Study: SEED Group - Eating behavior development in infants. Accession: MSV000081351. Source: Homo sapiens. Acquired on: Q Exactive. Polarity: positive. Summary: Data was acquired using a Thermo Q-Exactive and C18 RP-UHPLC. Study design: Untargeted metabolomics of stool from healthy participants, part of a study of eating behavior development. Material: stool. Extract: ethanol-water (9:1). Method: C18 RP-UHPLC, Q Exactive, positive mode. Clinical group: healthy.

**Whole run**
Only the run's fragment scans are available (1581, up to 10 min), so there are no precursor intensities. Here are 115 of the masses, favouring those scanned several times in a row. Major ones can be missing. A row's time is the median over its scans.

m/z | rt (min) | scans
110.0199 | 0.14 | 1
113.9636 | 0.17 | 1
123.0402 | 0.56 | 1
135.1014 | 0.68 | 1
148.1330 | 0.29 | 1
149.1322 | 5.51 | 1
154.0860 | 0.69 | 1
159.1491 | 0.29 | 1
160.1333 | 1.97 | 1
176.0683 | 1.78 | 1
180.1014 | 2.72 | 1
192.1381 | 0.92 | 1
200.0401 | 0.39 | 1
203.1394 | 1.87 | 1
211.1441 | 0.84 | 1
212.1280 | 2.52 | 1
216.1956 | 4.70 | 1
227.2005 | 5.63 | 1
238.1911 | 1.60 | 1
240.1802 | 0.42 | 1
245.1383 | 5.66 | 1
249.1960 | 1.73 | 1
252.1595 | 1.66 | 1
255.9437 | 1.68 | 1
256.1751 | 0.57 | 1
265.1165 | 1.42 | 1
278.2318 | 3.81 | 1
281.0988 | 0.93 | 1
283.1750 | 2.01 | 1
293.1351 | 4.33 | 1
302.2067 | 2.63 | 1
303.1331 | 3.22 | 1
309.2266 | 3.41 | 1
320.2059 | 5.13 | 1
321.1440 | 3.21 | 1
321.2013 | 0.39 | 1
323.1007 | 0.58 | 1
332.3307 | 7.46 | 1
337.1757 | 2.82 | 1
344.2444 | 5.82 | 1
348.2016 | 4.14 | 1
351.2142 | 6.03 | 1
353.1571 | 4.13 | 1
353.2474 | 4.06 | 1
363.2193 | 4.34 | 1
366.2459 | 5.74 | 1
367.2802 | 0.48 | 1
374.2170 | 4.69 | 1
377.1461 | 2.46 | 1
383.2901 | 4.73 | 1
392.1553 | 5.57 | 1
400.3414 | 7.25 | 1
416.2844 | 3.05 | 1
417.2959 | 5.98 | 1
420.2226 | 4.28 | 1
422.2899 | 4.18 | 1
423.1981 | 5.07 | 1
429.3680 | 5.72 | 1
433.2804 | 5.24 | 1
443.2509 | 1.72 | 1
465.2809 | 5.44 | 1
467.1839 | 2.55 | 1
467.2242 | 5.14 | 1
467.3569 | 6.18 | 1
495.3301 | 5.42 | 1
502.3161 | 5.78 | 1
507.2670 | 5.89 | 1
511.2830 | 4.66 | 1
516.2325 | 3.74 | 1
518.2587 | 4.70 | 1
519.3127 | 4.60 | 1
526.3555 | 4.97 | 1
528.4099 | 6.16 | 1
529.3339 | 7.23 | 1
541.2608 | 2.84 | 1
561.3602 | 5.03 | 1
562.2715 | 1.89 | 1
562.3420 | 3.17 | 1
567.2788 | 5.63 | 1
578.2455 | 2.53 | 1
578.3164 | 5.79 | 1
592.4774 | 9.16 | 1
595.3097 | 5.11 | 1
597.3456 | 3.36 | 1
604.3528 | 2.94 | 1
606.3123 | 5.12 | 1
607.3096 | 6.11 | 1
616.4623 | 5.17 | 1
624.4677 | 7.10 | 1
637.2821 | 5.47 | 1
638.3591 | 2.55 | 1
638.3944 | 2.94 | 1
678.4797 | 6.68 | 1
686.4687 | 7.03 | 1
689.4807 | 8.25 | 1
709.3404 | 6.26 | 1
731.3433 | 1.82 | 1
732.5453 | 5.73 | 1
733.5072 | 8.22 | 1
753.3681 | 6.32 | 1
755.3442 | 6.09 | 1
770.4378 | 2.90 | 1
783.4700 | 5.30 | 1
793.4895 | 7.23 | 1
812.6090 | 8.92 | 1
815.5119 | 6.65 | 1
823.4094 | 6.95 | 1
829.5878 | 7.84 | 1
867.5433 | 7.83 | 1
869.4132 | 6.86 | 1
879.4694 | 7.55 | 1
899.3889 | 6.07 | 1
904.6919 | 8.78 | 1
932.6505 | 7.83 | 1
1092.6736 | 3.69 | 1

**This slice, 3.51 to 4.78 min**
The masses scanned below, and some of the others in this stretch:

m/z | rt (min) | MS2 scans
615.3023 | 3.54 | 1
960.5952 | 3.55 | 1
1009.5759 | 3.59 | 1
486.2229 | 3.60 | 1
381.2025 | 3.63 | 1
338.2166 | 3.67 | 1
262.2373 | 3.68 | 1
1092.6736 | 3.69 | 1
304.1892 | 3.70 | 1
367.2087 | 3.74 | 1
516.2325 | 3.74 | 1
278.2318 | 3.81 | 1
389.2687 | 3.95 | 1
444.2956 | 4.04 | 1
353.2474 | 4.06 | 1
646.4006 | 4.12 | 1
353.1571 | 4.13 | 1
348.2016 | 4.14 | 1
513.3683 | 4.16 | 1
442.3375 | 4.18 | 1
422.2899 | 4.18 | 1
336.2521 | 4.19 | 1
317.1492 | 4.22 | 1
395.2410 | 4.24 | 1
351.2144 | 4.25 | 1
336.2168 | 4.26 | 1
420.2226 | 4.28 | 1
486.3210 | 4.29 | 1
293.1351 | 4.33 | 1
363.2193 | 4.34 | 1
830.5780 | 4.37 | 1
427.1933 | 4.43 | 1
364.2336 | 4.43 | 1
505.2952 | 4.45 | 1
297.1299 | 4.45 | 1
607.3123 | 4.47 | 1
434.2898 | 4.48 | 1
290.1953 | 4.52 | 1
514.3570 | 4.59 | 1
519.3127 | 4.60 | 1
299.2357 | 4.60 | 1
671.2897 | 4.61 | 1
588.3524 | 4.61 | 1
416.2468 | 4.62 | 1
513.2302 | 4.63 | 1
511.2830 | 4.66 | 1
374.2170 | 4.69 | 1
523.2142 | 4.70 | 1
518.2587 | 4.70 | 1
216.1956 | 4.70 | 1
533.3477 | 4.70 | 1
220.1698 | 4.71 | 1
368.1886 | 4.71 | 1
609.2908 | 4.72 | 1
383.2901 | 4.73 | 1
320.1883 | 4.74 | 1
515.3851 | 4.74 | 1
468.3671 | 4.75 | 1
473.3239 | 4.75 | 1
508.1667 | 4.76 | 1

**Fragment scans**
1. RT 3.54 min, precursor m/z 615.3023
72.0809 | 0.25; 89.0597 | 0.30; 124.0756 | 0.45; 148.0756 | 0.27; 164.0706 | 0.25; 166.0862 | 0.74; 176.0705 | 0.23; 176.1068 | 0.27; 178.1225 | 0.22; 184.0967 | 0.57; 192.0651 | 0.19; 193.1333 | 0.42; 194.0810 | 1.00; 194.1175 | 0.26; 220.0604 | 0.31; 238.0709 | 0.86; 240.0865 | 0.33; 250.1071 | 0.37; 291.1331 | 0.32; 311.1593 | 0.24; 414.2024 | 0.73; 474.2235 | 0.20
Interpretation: Ion C31H43N4O9+, likely [M+H]+ of C31H42N4O9; structure open. (p = 0.79).
Peak formulas, by exact mass:
- 474.2235: C24H32N3O7+
- 414.2024: C22H28N3O5+
- 311.1593: C15H23N2O5+
- 291.1331: C15H19N2O4+
- 250.1071: C13H16NO4+
- 240.0865: C11H14NO5+
- 238.0709: C11H12NO5+
- 220.0604: C11H10NO4+
- 194.1175: C11H16NO2+
- 194.0810: C10H12NO3+
- 193.1333: C11H17N2O+
- 192.0651: C10H10NO3+
- 184.0967: C9H14NO3+
- 178.1225: C11H16NO+
- 176.1068: C11H14NO+
- 176.0705: C10H10NO2+
- 166.0862: C9H12NO2+
- 164.0706: C9H10NO2+
- 148.0756: C9H10NO+
- 124.0756: C7H10NO+
- 72.0809: C4H10N+

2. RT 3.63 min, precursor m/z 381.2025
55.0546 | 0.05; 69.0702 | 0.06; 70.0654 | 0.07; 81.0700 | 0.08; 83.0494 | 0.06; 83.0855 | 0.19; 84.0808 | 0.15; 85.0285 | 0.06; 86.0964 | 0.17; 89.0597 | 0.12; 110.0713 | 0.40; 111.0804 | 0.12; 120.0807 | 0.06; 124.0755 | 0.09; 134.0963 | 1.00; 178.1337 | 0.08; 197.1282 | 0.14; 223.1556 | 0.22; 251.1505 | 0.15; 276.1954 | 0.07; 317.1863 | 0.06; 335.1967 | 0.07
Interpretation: Fragments with one fitting formula: 134.0963 C9H12N+, 124.0755 C7H10NO+, 120.0807 C8H10N+, 111.0804 C7H11O+, 110.0713 C5H8N3+, 89.0597 C4H9O2+, 86.0964 C5H12N+, 85.0285 C4H5O2+, 84.0808 C5H10N+, 83.0855 C6H11+, 83.0494 C5H7O+, 81.0700 C6H9+, 70.0654 C4H8N+, 69.0702 C5H9+, 55.0546 C4H7+.

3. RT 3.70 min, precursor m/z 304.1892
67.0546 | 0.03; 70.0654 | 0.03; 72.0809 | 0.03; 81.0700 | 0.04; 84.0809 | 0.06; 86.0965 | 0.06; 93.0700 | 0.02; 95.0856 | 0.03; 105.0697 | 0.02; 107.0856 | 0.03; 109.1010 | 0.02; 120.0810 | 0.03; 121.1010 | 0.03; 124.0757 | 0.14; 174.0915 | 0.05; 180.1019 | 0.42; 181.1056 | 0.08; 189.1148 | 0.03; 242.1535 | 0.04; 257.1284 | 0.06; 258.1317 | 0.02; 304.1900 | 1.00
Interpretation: Tentative composition C18H26NO3+. This scan alone may not settle the call. (p = 0.58).
Peak formulas, by exact mass:
- 304.1900: C18H26NO3+ precursor
- 242.1535: C16H20NO+
- 180.1019: C10H14NO2+
- 174.0915: C11H12NO+
- 124.0757: C7H10NO+
- 121.1010: C9H13+
- 120.0810: C8H10N+
- 109.1010: C8H13+
- 107.0856: C8H11+
- 105.0697: C8H9+
- 95.0856: C7H11+
- 93.0700: C7H9+
- 86.0965: C5H12N+
- 84.0809: C5H10N+
- 81.0700: C6H9+
- 72.0809: C4H10N+
- 70.0654: C4H8N+
- 67.0546: C5H7+

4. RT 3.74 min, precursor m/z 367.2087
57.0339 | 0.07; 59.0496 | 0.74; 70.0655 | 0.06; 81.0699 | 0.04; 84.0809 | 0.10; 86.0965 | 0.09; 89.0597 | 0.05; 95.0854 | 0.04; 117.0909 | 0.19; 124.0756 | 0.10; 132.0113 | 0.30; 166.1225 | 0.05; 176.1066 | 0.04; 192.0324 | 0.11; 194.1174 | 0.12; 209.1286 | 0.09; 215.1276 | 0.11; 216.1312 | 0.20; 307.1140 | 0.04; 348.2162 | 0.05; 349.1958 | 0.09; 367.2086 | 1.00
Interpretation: Fragments with one fitting formula: 166.1225 C10H16NO+, 124.0756 C7H10NO+, 117.0909 C6H13O2+, 95.0854 C7H11+, 89.0597 C4H9O2+, 86.0965 C5H12N+, 84.0809 C5H10N+, 81.0699 C6H9+, 70.0655 C4H8N+, 59.0496 C3H7O+, 57.0339 C3H5O+.

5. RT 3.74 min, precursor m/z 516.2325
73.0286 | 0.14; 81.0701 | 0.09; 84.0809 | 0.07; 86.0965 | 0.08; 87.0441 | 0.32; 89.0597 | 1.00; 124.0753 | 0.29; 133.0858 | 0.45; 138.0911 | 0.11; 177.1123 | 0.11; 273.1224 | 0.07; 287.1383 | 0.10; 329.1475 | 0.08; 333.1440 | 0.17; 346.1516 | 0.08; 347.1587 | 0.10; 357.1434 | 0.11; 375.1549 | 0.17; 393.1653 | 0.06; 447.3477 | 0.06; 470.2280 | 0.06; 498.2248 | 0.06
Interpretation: Formula candidates: C26H34N3O8+ 0.32; C22H40NNaO9P+ 0.11. Fragments with one fitting formula: 89.0597 C4H9O2+, 87.0441 C4H7O2+, 86.0965 C5H12N+, 84.0809 C5H10N+, 81.0701 C6H9+, 73.0286 C3H5O2+.

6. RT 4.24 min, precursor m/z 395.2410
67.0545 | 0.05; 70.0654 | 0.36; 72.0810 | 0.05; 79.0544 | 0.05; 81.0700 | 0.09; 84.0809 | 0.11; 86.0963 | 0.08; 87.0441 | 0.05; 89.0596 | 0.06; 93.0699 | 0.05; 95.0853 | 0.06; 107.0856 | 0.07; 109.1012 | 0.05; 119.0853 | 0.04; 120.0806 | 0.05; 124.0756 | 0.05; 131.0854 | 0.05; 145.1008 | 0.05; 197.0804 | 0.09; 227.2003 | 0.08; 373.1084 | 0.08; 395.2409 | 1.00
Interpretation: Fragments with one fitting formula: 145.1008 C11H13+, 131.0854 C10H11+, 124.0756 C7H10NO+, 120.0806 C8H10N+, 119.0853 C9H11+, 109.1012 C8H13+, 107.0856 C8H11+, 95.0853 C7H11+, 93.0699 C7H9+, 89.0596 C4H9O2+, 87.0441 C4H7O2+, 86.0963 C5H12N+, 84.0809 C5H10N+, 81.0700 C6H9+, 79.0544 C6H7+, 72.0810 C4H10N+, 70.0654 C4H8N+, 67.0545 C5H7+.

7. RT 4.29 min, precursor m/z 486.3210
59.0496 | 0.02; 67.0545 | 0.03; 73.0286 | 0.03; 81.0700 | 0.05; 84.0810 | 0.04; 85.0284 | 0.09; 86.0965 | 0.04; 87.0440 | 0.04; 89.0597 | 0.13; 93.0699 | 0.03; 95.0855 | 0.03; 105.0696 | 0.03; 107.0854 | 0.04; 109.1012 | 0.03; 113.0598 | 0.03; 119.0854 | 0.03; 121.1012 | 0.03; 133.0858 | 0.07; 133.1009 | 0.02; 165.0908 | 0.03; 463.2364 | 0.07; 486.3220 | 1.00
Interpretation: Tentative composition C29H44NO5+. (p = 0.79).
Peak formulas, by exact mass:
- 486.3220: C29H44NO5+ precursor
- 165.0908: C10H13O2+
- 121.1012: C9H13+
- 119.0854: C9H11+
- 113.0598: C6H9O2+
- 109.1012: C8H13+
- 107.0854: C8H11+
- 105.0696: C8H9+
- 95.0855: C7H11+
- 93.0699: C7H9+
- 87.0440: C4H7O2+
- 86.0965: C5H12N+
- 85.0284: C4H5O2+
- 84.0810: C5H10N+
- 81.0700: C6H9+
- 73.0286: C3H5O2+
- 67.0545: C5H7+
- 59.0496: C3H7O+

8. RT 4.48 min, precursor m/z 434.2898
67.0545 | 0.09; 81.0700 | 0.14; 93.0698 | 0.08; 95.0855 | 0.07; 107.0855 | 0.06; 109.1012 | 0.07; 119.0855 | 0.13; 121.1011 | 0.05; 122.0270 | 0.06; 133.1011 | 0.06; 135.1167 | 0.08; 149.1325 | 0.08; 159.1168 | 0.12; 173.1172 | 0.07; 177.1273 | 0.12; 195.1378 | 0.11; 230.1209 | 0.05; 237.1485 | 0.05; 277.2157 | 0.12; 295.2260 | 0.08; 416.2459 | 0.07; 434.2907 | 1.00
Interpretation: Ion C25H40NO5+, likely [M+H]+ of C25H39NO5; structure open. (p = 0.72).
Peak formulas, by exact mass:
- 434.2907: C25H40NO5+ precursor
- 295.2260: C18H31O3+
- 277.2157: C18H29O2+
- 237.1485: C14H21O3+
- 195.1378: C12H19O2+
- 177.1273: C12H17O+
- 173.1172: C9H17O3+
- 159.1168: C12H15+
- 149.1325: C11H17+
- 135.1167: C10H15+
- 121.1011: C9H13+
- 119.0855: C9H11+
- 109.1012: C8H13+
- 107.0855: C8H11+
- 95.0855: C7H11+
- 93.0698: C7H9+
- 81.0700: C6H9+
- 67.0545: C5H7+

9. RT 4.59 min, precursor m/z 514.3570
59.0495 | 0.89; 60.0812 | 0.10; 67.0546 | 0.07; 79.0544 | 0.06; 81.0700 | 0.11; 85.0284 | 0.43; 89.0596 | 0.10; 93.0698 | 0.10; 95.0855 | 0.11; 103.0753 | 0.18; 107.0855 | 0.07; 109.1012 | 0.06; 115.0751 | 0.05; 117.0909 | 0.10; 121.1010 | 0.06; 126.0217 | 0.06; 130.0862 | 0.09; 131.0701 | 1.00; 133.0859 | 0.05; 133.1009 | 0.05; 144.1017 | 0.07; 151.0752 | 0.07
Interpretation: Ion C24H52NO10+, likely [M+NH4]+ of C24H48O10; structure open. (p = 0.89).
Peak formulas, by exact mass:
- 151.0752: C9H11O2+
- 131.0701: C6H11O3+
- 121.1010: C9H13+
- 117.0909: C6H13O2+
- 115.0751: C6H11O2+
- 109.1012: C8H13+
- 107.0855: C8H11+
- 103.0753: C5H11O2+
- 95.0855: C7H11+
- 93.0698: C7H9+
- 89.0596: C4H9O2+
- 85.0284: C4H5O2+
- 81.0700: C6H9+
- 79.0544: C6H7+
- 67.0546: C5H7+
- 59.0495: C3H7O+
Chance of each structure for C24H48O10 [M+NH4]+:
- 0.06 CC(O)COC(C)COC(C)COC(C)C(=O)OC(C)COC(C)COC(C)COC(C)CO
- 0.05 CC(O)COC(C)COC(C)COC(C)COC(C)COC(C)COC(C)COC(C)C(=O)O (in silico)
- 0.04 CC(O)COC(C)COC(C)COC(C)COC(C)COC(C)COC(C)COCCC(=O)O
- 0.85 something else

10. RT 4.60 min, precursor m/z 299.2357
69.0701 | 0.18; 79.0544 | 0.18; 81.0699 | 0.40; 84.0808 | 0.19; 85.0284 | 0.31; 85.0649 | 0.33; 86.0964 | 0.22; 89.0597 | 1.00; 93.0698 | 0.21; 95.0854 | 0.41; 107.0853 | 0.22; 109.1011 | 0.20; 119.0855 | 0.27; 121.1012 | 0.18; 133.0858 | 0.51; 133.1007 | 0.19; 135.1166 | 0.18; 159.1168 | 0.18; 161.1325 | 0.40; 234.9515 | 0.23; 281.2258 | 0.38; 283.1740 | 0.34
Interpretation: Losses from the precursor: H2O to 281.2258. Fragments with one fitting formula: 161.1325 C12H17+, 159.1168 C12H15+, 135.1166 C10H15+, 121.1012 C9H13+, 119.0855 C9H11+, 109.1011 C8H13+, 107.0853 C8H11+, 95.0854 C7H11+, 93.0698 C7H9+, 89.0597 C4H9O2+, 86.0964 C5H12N+, 85.0649 C5H9O+, 85.0284 C4H5O2+, 84.0808 C5H10N+, 81.0699 C6H9+, 79.0544 C6H7+, 69.0701 C5H9+.

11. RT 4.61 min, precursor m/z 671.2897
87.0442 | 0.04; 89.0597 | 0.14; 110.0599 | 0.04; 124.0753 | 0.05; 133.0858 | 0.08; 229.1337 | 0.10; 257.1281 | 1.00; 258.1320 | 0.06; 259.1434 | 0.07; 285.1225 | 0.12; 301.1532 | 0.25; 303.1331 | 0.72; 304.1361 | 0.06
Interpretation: Fragments with one fitting formula: 89.0597 C4H9O2+.

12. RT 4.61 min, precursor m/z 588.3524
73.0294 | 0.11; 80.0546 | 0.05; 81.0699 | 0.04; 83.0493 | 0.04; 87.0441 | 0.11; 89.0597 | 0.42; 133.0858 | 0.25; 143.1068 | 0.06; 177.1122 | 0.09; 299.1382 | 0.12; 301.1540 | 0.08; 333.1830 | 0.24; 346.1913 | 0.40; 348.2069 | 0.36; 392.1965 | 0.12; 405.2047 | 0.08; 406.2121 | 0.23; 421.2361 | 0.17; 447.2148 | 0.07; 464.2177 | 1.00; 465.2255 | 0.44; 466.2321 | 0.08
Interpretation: Fragments with one fitting formula: 143.1068 C8H15O2+, 89.0597 C4H9O2+, 87.0441 C4H7O2+.

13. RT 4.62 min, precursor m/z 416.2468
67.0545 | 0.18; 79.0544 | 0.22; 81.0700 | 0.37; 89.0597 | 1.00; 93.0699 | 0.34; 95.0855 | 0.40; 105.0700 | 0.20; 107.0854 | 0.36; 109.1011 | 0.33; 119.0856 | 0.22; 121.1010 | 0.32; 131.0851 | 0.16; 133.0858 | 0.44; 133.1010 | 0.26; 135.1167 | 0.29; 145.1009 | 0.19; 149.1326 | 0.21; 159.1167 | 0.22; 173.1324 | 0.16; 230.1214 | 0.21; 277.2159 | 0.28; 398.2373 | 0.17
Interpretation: Ion C21H38NO5S+, likely [M+H]+ of C21H37NO5S; structure open. (p = 0.76).
Peak formulas, by exact mass:
- 398.2373: C21H36NO4S+
- 277.2159: C18H29O2+
- 230.1214: C11H20NO2S+
- 173.1324: C13H17+
- 159.1167: C12H15+
- 149.1326: C11H17+
- 145.1009: C11H13+
- 135.1167: C10H15+
- 131.0851: C10H11+
- 121.1010: C9H13+
- 119.0856: C9H11+
- 109.1011: C8H13+
- 107.0854: C8H11+
- 105.0700: C8H9+
- 95.0855: C7H11+
- 93.0699: C7H9+
- 81.0700: C6H9+
- 79.0544: C6H7+
- 67.0545: C5H7+

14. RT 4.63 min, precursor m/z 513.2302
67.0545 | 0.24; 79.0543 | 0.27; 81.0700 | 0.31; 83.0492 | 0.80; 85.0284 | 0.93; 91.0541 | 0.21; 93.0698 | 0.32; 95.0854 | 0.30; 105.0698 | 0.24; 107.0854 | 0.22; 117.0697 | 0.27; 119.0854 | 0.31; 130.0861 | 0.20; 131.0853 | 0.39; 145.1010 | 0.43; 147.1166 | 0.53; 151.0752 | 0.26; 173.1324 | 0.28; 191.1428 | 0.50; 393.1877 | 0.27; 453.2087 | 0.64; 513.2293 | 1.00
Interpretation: Ion C23H38NaO11+, likely [M+Na]+ of C23H38O11; structure open. Another ion of the same compound would help confirm this. (p = 0.84).
Peak formulas, by exact mass:
- 513.2293: C23H38NaO11+ precursor
- 453.2087: C21H34NaO9+
- 393.1877: C19H30NaO7+
- 191.1428: C13H19O+
- 173.1324: C13H17+
- 151.0752: C9H11O2+
- 147.1166: C11H15+
- 145.1010: C11H13+
- 131.0853: C10H11+
- 119.0854: C9H11+
- 117.0697: C9H9+
- 107.0854: C8H11+
- 105.0698: C8H9+
- 95.0854: C7H11+
- 93.0698: C7H9+
- 91.0541: C7H7+
- 85.0284: C4H5O2+
- 83.0492: C5H7O+
- 81.0700: C6H9+
- 79.0543: C6H7+
- 67.0545: C5H7+

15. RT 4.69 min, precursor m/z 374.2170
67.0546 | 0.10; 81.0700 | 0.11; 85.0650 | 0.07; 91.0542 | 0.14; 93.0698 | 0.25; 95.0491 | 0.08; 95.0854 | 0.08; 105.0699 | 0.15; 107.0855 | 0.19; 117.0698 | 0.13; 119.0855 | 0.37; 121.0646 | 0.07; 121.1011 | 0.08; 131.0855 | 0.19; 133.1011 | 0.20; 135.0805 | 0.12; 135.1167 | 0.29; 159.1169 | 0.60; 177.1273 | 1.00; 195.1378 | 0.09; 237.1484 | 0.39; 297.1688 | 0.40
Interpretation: Ion C18H32NO7+, likely [M+NH4]+ of C18H28O7; structure open. (p = 0.99).
Peak formulas, by exact mass:
- 297.1688: C16H25O5+
- 237.1484: C14H21O3+
- 195.1378: C12H19O2+
- 177.1273: C12H17O+
- 159.1169: C12H15+
- 135.1167: C10H15+
- 135.0805: C9H11O+
- 131.0855: C10H11+
- 121.1011: C9H13+
- 121.0646: C8H9O+
- 119.0855: C9H11+
- 117.0698: C9H9+
- 107.0855: C8H11+
- 105.0699: C8H9+
- 95.0854: C7H11+
- 95.0491: C6H7O+
- 93.0698: C7H9+
- 91.0542: C7H7+
- 85.0650: C5H9O+
- 81.0700: C6H9+
- 67.0546: C5H7+

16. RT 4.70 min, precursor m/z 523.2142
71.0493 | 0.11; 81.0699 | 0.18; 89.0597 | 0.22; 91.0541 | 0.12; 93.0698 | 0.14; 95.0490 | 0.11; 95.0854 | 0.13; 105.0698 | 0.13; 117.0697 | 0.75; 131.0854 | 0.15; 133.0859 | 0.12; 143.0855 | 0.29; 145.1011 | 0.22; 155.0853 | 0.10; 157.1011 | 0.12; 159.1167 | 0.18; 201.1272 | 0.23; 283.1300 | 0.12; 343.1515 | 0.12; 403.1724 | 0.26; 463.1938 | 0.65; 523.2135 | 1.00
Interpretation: Ion C24H36NaO11+, likely [M+Na]+ of C24H36O11; structure open. (p = 0.95).
Peak formulas, by exact mass:
- 523.2135: C24H36NaO11+ precursor
- 463.1938: C22H32NaO9+
- 403.1724: C20H28NaO7+
- 343.1515: C18H24NaO5+
- 283.1300: C16H20NaO3+
- 201.1272: C14H17O+
- 159.1167: C12H15+
- 157.1011: C12H13+
- 155.0853: C12H11+
- 145.1011: C11H13+
- 143.0855: C11H11+
- 131.0854: C10H11+
- 117.0697: C9H9+
- 105.0698: C8H9+
- 95.0854: C7H11+
- 95.0490: C6H7O+
- 93.0698: C7H9+
- 91.0541: C7H7+
- 89.0597: C4H9O2+
- 81.0699: C6H9+
- 71.0493: C4H7O+

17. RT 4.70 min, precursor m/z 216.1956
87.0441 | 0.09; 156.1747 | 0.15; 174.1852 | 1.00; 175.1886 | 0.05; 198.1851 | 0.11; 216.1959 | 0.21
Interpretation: Composition C12H26NO2+; not identified further. (p = 1.00).
Peak formulas, by exact mass:
- 216.1959: C12H26NO2+ precursor
- 198.1851: C12H24NO+
- 174.1852: C10H24NO+
- 156.1747: C10H22N+
- 87.0441: C4H7O2+

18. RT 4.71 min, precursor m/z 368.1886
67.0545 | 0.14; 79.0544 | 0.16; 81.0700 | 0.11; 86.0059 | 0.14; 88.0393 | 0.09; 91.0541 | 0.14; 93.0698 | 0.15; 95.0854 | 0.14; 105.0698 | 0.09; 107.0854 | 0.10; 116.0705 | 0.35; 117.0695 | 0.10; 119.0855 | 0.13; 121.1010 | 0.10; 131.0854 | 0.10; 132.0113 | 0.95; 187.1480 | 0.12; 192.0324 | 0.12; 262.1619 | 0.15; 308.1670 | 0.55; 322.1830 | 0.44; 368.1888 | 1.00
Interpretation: Ion C19H30NO4S+, likely [M+H]+ of C19H29NO4S; structure open. (p = 0.91).
Peak formulas, by exact mass:
- 368.1888: C19H30NO4S+ precursor
- 322.1830: C18H28NO2S+
- 308.1670: C17H26NO2S+
- 262.1619: C16H24NS+
- 192.0324: C6H10NO4S+
- 187.1480: C14H19+
- 132.0113: C4H6NO2S+
- 131.0854: C10H11+
- 121.1010: C9H13+
- 119.0855: C9H11+
- 117.0695: C9H9+
- 116.0705: C5H10NO2+
- 107.0854: C8H11+
- 105.0698: C8H9+
- 95.0854: C7H11+
- 93.0698: C7H9+
- 91.0541: C7H7+
- 88.0393: C3H6NO2+
- 86.0059: C3H4NS+
- 81.0700: C6H9+
- 79.0544: C6H7+
- 67.0545: C5H7+

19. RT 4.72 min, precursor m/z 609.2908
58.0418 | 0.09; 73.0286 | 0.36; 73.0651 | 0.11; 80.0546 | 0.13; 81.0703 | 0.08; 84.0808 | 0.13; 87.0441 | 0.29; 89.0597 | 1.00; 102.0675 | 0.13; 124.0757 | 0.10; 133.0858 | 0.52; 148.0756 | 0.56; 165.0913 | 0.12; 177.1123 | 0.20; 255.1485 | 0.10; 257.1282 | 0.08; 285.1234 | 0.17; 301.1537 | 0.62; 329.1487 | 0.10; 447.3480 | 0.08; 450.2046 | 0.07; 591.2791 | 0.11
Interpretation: Formula candidates: C32H41N4O8+ 0.18. Losses from the precursor: H2O to 591.2791. Fragments with one fitting formula: 124.0757 C7H10NO+, 89.0597 C4H9O2+, 87.0441 C4H7O2+, 84.0808 C5H10N+, 81.0703 C6H9+, 73.0651 C4H9O+, 73.0286 C3H5O2+.

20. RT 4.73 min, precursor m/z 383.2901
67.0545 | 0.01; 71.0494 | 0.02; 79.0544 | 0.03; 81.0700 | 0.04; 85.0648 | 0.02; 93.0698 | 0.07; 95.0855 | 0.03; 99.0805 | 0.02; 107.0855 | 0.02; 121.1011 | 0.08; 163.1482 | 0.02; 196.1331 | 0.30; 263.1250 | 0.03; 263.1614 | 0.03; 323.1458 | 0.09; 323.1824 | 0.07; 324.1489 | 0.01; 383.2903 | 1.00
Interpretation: Tentative composition C21H39N2O4+. (p = 0.80).
Peak formulas, by exact mass:
- 383.2903: C21H39N2O4+ precursor
- 196.1331: C11H18NO2+
- 163.1482: C12H19+
- 121.1011: C9H13+
- 107.0855: C8H11+
- 99.0805: C6H11O+
- 95.0855: C7H11+
- 93.0698: C7H9+
- 85.0648: C5H9O+
- 81.0700: C6H9+
- 79.0544: C6H7+
- 71.0494: C4H7O+
- 67.0545: C5H7+

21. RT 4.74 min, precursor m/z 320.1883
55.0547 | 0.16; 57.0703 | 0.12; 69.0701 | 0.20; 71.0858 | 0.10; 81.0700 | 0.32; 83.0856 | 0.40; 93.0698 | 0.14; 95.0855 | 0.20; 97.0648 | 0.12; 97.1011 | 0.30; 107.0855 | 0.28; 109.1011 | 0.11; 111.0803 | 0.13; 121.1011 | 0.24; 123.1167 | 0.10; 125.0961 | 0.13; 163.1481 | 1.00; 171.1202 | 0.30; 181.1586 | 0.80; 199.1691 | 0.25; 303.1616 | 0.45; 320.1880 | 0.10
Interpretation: Composition C15H30NO4S+; not identified further. (p = 1.00).
Peak formulas, by exact mass:
- 320.1880: C15H30NO4S+ precursor
- 303.1616: C15H27O4S+
- 199.1691: C12H23O2+
- 181.1586: C12H21O+
- 171.1202: C10H19S+
- 163.1481: C12H19+
- 125.0961: C8H13O+
- 123.1167: C9H15+
- 121.1011: C9H13+
- 111.0803: C7H11O+
- 109.1011: C8H13+
- 107.0855: C8H11+
- 97.1011: C7H13+
- 97.0648: C6H9O+
- 95.0855: C7H11+
- 93.0698: C7H9+
- 83.0856: C6H11+
- 81.0700: C6H9+
- 71.0858: C5H11+
- 69.0701: C5H9+
- 57.0703: C4H9+
- 55.0547: C4H7+

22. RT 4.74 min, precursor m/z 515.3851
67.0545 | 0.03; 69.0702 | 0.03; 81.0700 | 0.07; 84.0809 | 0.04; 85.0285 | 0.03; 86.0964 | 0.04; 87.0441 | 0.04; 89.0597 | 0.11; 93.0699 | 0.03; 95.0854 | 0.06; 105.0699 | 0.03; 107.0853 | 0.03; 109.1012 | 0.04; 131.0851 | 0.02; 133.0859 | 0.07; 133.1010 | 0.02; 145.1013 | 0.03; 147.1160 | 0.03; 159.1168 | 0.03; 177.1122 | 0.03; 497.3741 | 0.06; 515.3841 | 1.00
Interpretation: Losses from the precursor: H2O to 497.3741. Fragments with one fitting formula: 159.1168 C12H15+, 145.1013 C11H13+, 131.0851 C10H11+, 109.1012 C8H13+, 107.0853 C8H11+, 105.0699 C8H9+, 95.0854 C7H11+, 93.0699 C7H9+, 89.0597 C4H9O2+, 87.0441 C4H7O2+, 86.0964 C5H12N+, 85.0285 C4H5O2+, 84.0809 C5H10N+, 81.0700 C6H9+, 69.0702 C5H9+, 67.0545 C5H7+.

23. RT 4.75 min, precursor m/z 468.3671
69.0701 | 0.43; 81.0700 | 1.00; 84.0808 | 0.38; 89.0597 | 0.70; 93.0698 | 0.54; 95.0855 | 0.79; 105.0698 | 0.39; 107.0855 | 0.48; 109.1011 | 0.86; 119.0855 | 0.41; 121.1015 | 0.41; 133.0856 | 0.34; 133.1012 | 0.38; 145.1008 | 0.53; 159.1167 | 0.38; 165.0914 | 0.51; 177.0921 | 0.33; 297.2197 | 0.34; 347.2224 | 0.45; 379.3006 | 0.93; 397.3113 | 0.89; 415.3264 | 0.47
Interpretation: Composition C27H50NO5+; not identified further. (p = 1.00).
Peak formulas, by exact mass:
- 397.3113: C27H41O2+
- 379.3006: C27H39O+
- 165.0914: C10H13O2+
- 159.1167: C12H15+
- 145.1008: C11H13+
- 121.1015: C9H13+
- 119.0855: C9H11+
- 109.1011: C8H13+
- 107.0855: C8H11+
- 105.0698: C8H9+
- 95.0855: C7H11+
- 93.0698: C7H9+
- 81.0700: C6H9+
- 69.0701: C5H9+

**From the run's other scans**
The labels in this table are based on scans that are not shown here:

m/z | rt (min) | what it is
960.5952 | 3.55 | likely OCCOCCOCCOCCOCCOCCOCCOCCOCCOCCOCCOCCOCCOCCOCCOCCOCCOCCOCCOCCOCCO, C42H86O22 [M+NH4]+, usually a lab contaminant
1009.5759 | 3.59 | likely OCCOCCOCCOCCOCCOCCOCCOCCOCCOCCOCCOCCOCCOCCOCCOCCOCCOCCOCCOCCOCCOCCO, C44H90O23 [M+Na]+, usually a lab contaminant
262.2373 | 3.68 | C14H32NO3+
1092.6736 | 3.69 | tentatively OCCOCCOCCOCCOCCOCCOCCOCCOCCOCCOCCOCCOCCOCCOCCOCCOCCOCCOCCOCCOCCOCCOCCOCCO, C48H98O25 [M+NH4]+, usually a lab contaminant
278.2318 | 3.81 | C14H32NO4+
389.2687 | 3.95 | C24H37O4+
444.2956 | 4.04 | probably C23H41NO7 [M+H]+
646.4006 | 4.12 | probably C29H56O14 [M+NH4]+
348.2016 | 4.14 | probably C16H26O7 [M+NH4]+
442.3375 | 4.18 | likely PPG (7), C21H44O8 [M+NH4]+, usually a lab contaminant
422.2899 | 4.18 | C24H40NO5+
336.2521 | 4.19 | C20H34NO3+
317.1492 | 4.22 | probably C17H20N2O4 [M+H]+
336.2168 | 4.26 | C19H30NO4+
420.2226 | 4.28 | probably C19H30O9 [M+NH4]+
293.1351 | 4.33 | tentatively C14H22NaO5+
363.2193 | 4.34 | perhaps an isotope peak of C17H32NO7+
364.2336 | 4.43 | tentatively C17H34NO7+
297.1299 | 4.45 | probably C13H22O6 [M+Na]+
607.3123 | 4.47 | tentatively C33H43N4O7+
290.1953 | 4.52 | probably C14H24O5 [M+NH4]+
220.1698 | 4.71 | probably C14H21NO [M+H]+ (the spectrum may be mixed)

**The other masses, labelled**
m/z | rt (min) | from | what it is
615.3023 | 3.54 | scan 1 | probably C31H42N4O9 [M+H]+
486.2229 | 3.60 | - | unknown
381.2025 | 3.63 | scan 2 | unknown
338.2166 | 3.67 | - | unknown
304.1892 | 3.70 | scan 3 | tentatively C18H26NO3+
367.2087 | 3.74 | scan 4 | unknown
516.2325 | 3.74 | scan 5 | unknown
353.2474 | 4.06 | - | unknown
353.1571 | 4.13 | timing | probably [M+Na]+ of the molecule that gives 348.2016 (C16H26O7)
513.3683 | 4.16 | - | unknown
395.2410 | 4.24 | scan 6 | unknown
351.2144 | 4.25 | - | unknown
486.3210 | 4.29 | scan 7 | tentatively C29H44NO5+
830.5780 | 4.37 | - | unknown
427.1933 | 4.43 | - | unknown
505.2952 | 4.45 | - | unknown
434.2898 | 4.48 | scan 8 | probably C25H39NO5 [M+H]+
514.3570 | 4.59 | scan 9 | probably C24H48O10 [M+NH4]+
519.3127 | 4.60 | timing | probably [M+Na]+ of the molecule that gives 514.3570 (C24H48O10)
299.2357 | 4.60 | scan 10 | unknown
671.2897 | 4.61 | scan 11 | unknown
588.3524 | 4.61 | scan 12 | unknown
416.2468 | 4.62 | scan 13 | probably C21H37NO5S [M+H]+
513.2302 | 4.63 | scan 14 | probably C23H38O11 [M+Na]+
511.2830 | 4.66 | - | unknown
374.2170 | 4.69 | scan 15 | probably C18H28O7 [M+NH4]+
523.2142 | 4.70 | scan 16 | probably C24H36O11 [M+Na]+
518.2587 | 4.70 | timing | probably [M+NH4]+ of the molecule that gives 523.2142 (C24H36O11)
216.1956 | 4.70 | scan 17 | C12H26NO2+
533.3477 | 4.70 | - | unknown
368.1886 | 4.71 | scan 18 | probably C19H29NO4S [M+H]+
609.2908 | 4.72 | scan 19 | unknown
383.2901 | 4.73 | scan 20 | tentatively C21H39N2O4+
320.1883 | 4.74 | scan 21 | C15H30NO4S+
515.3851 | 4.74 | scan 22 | unknown
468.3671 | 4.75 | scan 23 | C27H50NO5+
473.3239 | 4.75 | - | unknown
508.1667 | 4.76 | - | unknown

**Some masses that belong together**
- At 4.14 min, 2 masses probably come from one molecule, C16H26O7: 348.2016 [M+NH4]+ and 353.1571 [M+Na]+.
- At 4.59 min, 2 masses probably come from one molecule, C24H48O10: 514.3570 [M+NH4]+ and 519.3127 [M+Na]+.
- At 4.70 min, 2 masses probably come from one molecule, C24H36O11: 523.2142 [M+Na]+ and 518.2587 [M+NH4]+.